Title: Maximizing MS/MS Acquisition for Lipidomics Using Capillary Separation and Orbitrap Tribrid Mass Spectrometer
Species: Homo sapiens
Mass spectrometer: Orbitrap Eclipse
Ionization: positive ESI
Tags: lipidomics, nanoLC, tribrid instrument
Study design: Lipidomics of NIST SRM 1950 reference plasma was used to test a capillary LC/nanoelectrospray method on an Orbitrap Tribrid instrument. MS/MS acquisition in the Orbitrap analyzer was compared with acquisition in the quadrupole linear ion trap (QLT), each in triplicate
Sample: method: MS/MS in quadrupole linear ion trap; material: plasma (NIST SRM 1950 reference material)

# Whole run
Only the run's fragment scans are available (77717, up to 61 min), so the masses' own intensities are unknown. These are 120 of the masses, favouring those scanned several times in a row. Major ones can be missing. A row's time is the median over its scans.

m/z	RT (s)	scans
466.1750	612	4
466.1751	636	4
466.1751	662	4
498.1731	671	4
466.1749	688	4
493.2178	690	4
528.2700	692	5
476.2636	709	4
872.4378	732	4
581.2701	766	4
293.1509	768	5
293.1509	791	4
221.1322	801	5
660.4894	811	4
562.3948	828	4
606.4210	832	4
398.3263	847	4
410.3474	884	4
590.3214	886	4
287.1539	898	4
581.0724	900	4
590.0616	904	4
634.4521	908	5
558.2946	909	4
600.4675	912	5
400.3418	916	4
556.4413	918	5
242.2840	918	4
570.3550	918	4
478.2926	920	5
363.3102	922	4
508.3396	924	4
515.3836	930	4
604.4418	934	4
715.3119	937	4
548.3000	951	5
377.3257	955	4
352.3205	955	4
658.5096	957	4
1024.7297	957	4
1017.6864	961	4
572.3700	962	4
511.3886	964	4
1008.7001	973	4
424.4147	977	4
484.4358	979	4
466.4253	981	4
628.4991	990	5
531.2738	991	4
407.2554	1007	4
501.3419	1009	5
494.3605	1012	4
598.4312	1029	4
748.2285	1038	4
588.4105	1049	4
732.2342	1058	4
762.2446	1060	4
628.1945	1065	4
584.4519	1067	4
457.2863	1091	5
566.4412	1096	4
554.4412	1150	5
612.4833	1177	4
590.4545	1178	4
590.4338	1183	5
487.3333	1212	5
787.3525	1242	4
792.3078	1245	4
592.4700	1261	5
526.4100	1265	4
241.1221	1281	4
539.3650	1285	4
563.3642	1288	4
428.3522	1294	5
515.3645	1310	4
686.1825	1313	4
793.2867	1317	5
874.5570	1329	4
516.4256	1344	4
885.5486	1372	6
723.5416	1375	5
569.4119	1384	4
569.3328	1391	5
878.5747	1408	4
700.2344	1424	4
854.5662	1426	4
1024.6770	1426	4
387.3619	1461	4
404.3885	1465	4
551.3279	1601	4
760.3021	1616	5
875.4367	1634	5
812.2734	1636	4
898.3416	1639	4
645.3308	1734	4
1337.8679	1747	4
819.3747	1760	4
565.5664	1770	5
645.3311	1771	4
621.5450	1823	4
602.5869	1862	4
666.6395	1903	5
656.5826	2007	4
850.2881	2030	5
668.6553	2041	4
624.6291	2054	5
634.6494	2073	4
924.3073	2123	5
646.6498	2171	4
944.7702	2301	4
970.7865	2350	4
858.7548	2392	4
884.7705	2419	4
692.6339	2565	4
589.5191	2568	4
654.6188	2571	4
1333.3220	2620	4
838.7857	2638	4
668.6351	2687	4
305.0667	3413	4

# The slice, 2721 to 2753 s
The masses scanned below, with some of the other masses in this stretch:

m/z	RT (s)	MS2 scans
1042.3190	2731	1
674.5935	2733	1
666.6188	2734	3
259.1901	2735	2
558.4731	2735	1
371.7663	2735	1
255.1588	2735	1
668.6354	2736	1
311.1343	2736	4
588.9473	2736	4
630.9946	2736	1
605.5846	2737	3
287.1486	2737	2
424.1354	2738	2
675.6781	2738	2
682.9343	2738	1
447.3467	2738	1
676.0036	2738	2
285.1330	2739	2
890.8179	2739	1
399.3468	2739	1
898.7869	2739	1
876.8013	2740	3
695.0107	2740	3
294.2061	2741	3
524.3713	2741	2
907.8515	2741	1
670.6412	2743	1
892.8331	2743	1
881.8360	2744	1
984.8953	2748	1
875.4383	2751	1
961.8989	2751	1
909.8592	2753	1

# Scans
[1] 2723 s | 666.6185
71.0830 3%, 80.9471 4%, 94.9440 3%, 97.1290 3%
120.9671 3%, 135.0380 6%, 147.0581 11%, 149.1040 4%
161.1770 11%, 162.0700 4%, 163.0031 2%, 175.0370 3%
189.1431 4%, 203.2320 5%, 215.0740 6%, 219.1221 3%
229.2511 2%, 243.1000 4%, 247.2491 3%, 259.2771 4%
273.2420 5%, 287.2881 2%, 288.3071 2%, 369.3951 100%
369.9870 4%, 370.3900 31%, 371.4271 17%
The ion is C45H80NO2+. Estimated probability 0.95. Likely class: Steroids and steroid derivatives. This scan alone may not settle the call.

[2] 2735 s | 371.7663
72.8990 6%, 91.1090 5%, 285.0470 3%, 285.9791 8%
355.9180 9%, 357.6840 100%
Likely inorganic or metal-containing ion. Estimated probability 0.65.

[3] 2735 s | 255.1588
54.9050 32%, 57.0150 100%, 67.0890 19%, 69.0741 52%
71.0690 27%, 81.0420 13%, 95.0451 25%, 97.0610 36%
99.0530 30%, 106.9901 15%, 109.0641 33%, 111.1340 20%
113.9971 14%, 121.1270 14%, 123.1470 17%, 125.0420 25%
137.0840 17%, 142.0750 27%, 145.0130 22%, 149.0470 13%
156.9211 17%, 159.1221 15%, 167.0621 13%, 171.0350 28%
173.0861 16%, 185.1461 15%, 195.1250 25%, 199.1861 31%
Formula: undetermined. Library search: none.

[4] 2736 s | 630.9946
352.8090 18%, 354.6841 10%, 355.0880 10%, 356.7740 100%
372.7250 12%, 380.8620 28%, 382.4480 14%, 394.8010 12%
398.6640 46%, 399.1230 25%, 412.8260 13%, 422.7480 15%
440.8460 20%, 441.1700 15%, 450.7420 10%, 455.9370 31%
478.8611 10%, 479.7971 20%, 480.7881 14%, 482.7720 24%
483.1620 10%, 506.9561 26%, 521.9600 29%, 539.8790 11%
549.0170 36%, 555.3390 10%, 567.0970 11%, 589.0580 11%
Likely inorganic or metal-containing ion. Estimated probability 0.65.

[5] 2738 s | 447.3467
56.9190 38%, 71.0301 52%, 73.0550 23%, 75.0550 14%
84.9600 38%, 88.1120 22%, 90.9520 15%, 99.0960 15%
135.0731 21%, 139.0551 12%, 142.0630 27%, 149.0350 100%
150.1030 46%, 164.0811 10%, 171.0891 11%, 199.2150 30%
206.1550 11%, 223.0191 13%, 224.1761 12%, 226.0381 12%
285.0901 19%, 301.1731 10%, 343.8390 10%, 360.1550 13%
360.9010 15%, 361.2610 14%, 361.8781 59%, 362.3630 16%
Formula: undetermined. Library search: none.

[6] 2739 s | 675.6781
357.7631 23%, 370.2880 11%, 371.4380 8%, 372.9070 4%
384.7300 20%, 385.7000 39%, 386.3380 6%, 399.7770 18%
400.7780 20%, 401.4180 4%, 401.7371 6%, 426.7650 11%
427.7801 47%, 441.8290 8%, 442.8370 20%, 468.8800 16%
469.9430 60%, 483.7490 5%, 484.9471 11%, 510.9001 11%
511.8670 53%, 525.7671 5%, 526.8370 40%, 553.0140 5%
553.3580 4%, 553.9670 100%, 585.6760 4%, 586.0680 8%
Likely inorganic or metal-containing ion. Estimated probability 0.65.

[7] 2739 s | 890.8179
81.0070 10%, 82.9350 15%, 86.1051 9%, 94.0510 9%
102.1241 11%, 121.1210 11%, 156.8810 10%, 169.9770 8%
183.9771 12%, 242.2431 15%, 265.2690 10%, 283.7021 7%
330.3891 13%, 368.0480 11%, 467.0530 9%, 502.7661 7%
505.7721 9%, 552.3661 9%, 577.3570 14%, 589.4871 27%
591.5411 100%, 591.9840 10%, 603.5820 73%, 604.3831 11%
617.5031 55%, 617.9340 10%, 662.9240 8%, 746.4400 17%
Ion formula probably C56H108NO6+.

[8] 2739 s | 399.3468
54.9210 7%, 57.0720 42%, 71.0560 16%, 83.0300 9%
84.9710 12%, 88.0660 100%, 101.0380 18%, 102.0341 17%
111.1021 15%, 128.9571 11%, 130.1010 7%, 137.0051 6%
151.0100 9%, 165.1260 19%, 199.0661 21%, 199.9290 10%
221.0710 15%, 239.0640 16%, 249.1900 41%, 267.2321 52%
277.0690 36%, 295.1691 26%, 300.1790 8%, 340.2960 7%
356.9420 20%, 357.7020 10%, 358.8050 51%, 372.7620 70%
Ion formula probably C24H47O4+. Much of the strong signal is not assigned to this ion.

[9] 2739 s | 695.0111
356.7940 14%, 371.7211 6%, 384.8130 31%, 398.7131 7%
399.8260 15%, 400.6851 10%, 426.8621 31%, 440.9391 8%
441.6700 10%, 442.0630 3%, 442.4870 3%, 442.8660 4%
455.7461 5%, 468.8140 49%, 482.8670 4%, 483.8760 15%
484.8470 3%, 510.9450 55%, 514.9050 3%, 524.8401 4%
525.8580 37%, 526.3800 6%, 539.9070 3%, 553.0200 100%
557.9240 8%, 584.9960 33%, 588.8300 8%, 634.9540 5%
Likely inorganic or metal-containing ion. Estimated probability 0.65.

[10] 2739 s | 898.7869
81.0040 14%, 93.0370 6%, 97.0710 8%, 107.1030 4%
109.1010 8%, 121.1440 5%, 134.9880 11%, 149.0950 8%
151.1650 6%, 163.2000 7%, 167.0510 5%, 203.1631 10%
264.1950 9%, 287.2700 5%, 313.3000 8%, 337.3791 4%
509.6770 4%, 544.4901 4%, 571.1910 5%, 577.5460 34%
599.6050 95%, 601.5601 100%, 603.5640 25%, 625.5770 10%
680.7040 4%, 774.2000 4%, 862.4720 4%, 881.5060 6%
Ion formula probably C57H104NO6+.

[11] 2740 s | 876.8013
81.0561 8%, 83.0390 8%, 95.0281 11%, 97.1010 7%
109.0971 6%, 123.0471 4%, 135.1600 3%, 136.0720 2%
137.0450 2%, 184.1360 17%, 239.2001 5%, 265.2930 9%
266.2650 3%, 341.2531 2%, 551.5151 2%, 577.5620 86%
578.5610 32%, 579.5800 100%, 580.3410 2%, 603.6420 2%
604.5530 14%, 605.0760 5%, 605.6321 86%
Ion formula probably C55H106NO6+.

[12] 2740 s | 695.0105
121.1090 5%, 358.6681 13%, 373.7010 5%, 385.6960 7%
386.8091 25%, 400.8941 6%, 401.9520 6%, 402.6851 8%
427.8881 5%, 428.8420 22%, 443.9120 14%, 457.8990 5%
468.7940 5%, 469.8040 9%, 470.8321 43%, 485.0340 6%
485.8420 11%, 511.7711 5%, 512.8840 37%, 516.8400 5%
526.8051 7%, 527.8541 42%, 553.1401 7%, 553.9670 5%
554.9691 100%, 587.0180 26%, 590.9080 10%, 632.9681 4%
Likely inorganic or metal-containing ion. Estimated probability 0.65.

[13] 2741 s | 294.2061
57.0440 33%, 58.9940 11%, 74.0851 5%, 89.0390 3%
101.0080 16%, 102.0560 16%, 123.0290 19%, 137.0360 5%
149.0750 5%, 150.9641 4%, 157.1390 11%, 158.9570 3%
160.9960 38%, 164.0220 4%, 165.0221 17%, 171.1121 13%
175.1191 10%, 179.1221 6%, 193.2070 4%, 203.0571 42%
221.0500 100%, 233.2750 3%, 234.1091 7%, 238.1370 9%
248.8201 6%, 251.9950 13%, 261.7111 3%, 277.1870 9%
Ion formula probably C17H28NO3+. Much of the strong signal is not assigned to this ion.

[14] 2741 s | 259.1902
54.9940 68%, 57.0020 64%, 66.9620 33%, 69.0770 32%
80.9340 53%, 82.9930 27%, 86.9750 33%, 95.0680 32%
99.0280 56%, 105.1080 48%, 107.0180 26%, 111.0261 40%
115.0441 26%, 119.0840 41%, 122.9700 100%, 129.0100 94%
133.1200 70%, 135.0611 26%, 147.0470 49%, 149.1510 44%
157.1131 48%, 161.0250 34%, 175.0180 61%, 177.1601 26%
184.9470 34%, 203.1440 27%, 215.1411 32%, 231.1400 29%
Formula: undetermined. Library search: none.

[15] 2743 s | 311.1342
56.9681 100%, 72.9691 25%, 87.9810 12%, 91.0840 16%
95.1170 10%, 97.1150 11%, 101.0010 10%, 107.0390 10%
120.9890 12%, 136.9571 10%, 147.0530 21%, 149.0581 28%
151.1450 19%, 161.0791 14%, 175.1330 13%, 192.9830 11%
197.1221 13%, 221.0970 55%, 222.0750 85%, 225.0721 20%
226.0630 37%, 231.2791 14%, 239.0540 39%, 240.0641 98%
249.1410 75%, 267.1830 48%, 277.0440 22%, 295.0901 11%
Likely siloxane background ion. This scan alone may not settle the call. Estimated probability 0.93.

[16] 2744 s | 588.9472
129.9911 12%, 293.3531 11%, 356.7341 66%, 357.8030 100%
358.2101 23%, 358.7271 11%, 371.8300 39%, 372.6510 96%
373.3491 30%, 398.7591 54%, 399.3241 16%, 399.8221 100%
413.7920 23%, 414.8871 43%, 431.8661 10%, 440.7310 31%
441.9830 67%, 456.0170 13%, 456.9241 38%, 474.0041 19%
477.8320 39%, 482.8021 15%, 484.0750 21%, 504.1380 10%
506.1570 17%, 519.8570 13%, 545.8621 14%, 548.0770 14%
Likely inorganic or metal-containing ion. Estimated probability 0.65.

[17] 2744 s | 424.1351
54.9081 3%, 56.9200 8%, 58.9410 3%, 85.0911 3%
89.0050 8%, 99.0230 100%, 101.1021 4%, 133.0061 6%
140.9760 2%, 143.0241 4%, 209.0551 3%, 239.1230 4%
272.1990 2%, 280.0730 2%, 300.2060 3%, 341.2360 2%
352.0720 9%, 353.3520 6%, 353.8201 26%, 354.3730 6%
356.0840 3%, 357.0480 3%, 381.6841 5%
Tentative formulas, best first: C18H22N3O9+, score 0.08. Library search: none.

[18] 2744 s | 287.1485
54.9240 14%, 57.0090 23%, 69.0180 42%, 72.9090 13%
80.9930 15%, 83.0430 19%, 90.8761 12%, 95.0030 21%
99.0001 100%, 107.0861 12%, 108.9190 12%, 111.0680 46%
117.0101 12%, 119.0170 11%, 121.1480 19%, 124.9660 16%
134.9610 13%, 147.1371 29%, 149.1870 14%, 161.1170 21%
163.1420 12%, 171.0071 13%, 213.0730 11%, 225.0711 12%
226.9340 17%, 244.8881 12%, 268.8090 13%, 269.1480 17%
Formula: undetermined. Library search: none.

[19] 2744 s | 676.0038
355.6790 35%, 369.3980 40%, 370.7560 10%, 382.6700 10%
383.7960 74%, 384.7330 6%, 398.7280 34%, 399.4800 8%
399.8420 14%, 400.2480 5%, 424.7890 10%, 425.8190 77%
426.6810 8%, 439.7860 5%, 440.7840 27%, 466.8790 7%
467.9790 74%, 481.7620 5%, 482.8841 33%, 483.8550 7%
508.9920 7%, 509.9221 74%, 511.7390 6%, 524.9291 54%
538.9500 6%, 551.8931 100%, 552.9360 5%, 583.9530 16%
Likely inorganic or metal-containing ion. Estimated probability 0.65.

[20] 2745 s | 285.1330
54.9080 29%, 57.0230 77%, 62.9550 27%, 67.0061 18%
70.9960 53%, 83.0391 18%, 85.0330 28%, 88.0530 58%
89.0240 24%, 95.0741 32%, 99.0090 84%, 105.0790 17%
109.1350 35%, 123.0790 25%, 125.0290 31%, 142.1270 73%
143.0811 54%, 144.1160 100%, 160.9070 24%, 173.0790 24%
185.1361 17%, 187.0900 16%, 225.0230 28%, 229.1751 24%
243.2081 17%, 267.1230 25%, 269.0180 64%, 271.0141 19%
Mass differences fit C6H10O5 to 123.0790. Formula: undetermined. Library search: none.

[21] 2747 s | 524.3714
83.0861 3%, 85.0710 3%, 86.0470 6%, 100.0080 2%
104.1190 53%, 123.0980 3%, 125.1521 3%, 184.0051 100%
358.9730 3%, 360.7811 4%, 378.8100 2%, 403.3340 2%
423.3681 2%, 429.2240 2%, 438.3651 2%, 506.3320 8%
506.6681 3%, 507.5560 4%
Ion formula probably C26H55NO7P+. This scan alone may not settle the call. Much of the strong signal is not assigned to this ion.

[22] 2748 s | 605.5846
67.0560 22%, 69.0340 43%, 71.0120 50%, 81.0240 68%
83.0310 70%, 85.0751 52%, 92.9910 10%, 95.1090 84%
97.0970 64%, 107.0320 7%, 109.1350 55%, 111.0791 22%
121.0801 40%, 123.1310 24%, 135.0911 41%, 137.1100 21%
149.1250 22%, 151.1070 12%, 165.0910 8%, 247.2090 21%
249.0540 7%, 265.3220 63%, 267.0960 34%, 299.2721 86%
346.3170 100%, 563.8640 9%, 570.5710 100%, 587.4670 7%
Formula: undetermined. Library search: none.

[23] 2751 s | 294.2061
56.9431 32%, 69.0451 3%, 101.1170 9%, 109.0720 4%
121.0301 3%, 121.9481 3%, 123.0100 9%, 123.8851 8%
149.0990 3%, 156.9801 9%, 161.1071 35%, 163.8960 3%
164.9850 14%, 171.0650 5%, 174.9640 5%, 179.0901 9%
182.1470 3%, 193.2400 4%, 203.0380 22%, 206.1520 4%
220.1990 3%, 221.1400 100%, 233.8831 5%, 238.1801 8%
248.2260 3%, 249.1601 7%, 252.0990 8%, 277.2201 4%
Ion formula probably C17H28NO3+.

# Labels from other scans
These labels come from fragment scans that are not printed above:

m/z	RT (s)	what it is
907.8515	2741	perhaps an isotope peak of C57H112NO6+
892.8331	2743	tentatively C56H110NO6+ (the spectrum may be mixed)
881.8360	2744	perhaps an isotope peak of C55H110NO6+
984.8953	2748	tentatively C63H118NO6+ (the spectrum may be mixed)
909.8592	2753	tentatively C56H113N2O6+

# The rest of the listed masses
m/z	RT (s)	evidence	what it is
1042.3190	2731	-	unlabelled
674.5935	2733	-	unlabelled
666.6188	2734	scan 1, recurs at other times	probably C45H80NO2+ (perhaps background, or a peak's tail)
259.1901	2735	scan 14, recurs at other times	unlabelled (perhaps background, or a peak's tail)
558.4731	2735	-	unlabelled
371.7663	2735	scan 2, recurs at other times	probably an inorganic or metal-containing ion (perhaps background, or a peak's tail)
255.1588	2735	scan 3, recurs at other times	unlabelled (perhaps background, or a peak's tail)
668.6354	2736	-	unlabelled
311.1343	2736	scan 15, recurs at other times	probably a siloxane background ion (perhaps background, or a peak's tail)
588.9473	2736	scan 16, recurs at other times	probably an inorganic or metal-containing ion (perhaps background, or a peak's tail)
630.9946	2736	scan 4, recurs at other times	probably an inorganic or metal-containing ion (perhaps background, or a peak's tail)
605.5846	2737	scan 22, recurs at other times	unlabelled (perhaps background, or a peak's tail)
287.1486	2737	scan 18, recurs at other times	unlabelled (perhaps background, or a peak's tail)
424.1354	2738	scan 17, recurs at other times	unlabelled (perhaps background, or a peak's tail)
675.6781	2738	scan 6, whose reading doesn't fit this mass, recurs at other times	unlabelled (perhaps background, or a peak's tail)
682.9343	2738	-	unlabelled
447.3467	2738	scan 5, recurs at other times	unlabelled (perhaps background, or a peak's tail)
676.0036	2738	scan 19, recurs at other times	probably an inorganic or metal-containing ion (perhaps background, or a peak's tail)
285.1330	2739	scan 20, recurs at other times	unlabelled (perhaps background, or a peak's tail)
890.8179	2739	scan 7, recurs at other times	tentatively C56H108NO6+ (perhaps background, or a peak's tail)
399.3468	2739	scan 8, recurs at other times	tentatively C24H47O4+ (the spectrum may be mixed) (perhaps background, or a peak's tail)
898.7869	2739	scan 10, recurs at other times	tentatively C57H104NO6+ (perhaps background, or a peak's tail)
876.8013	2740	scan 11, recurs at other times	tentatively C55H106NO6+ (perhaps background, or a peak's tail)
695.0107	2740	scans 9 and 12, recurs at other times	probably an inorganic or metal-containing ion (perhaps background, or a peak's tail)
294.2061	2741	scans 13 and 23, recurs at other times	tentatively C17H28NO3+ (the spectrum may be mixed) (perhaps background, or a peak's tail)
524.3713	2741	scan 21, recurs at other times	tentatively C26H55NO7P+ (the spectrum may be mixed) (perhaps background, or a peak's tail)
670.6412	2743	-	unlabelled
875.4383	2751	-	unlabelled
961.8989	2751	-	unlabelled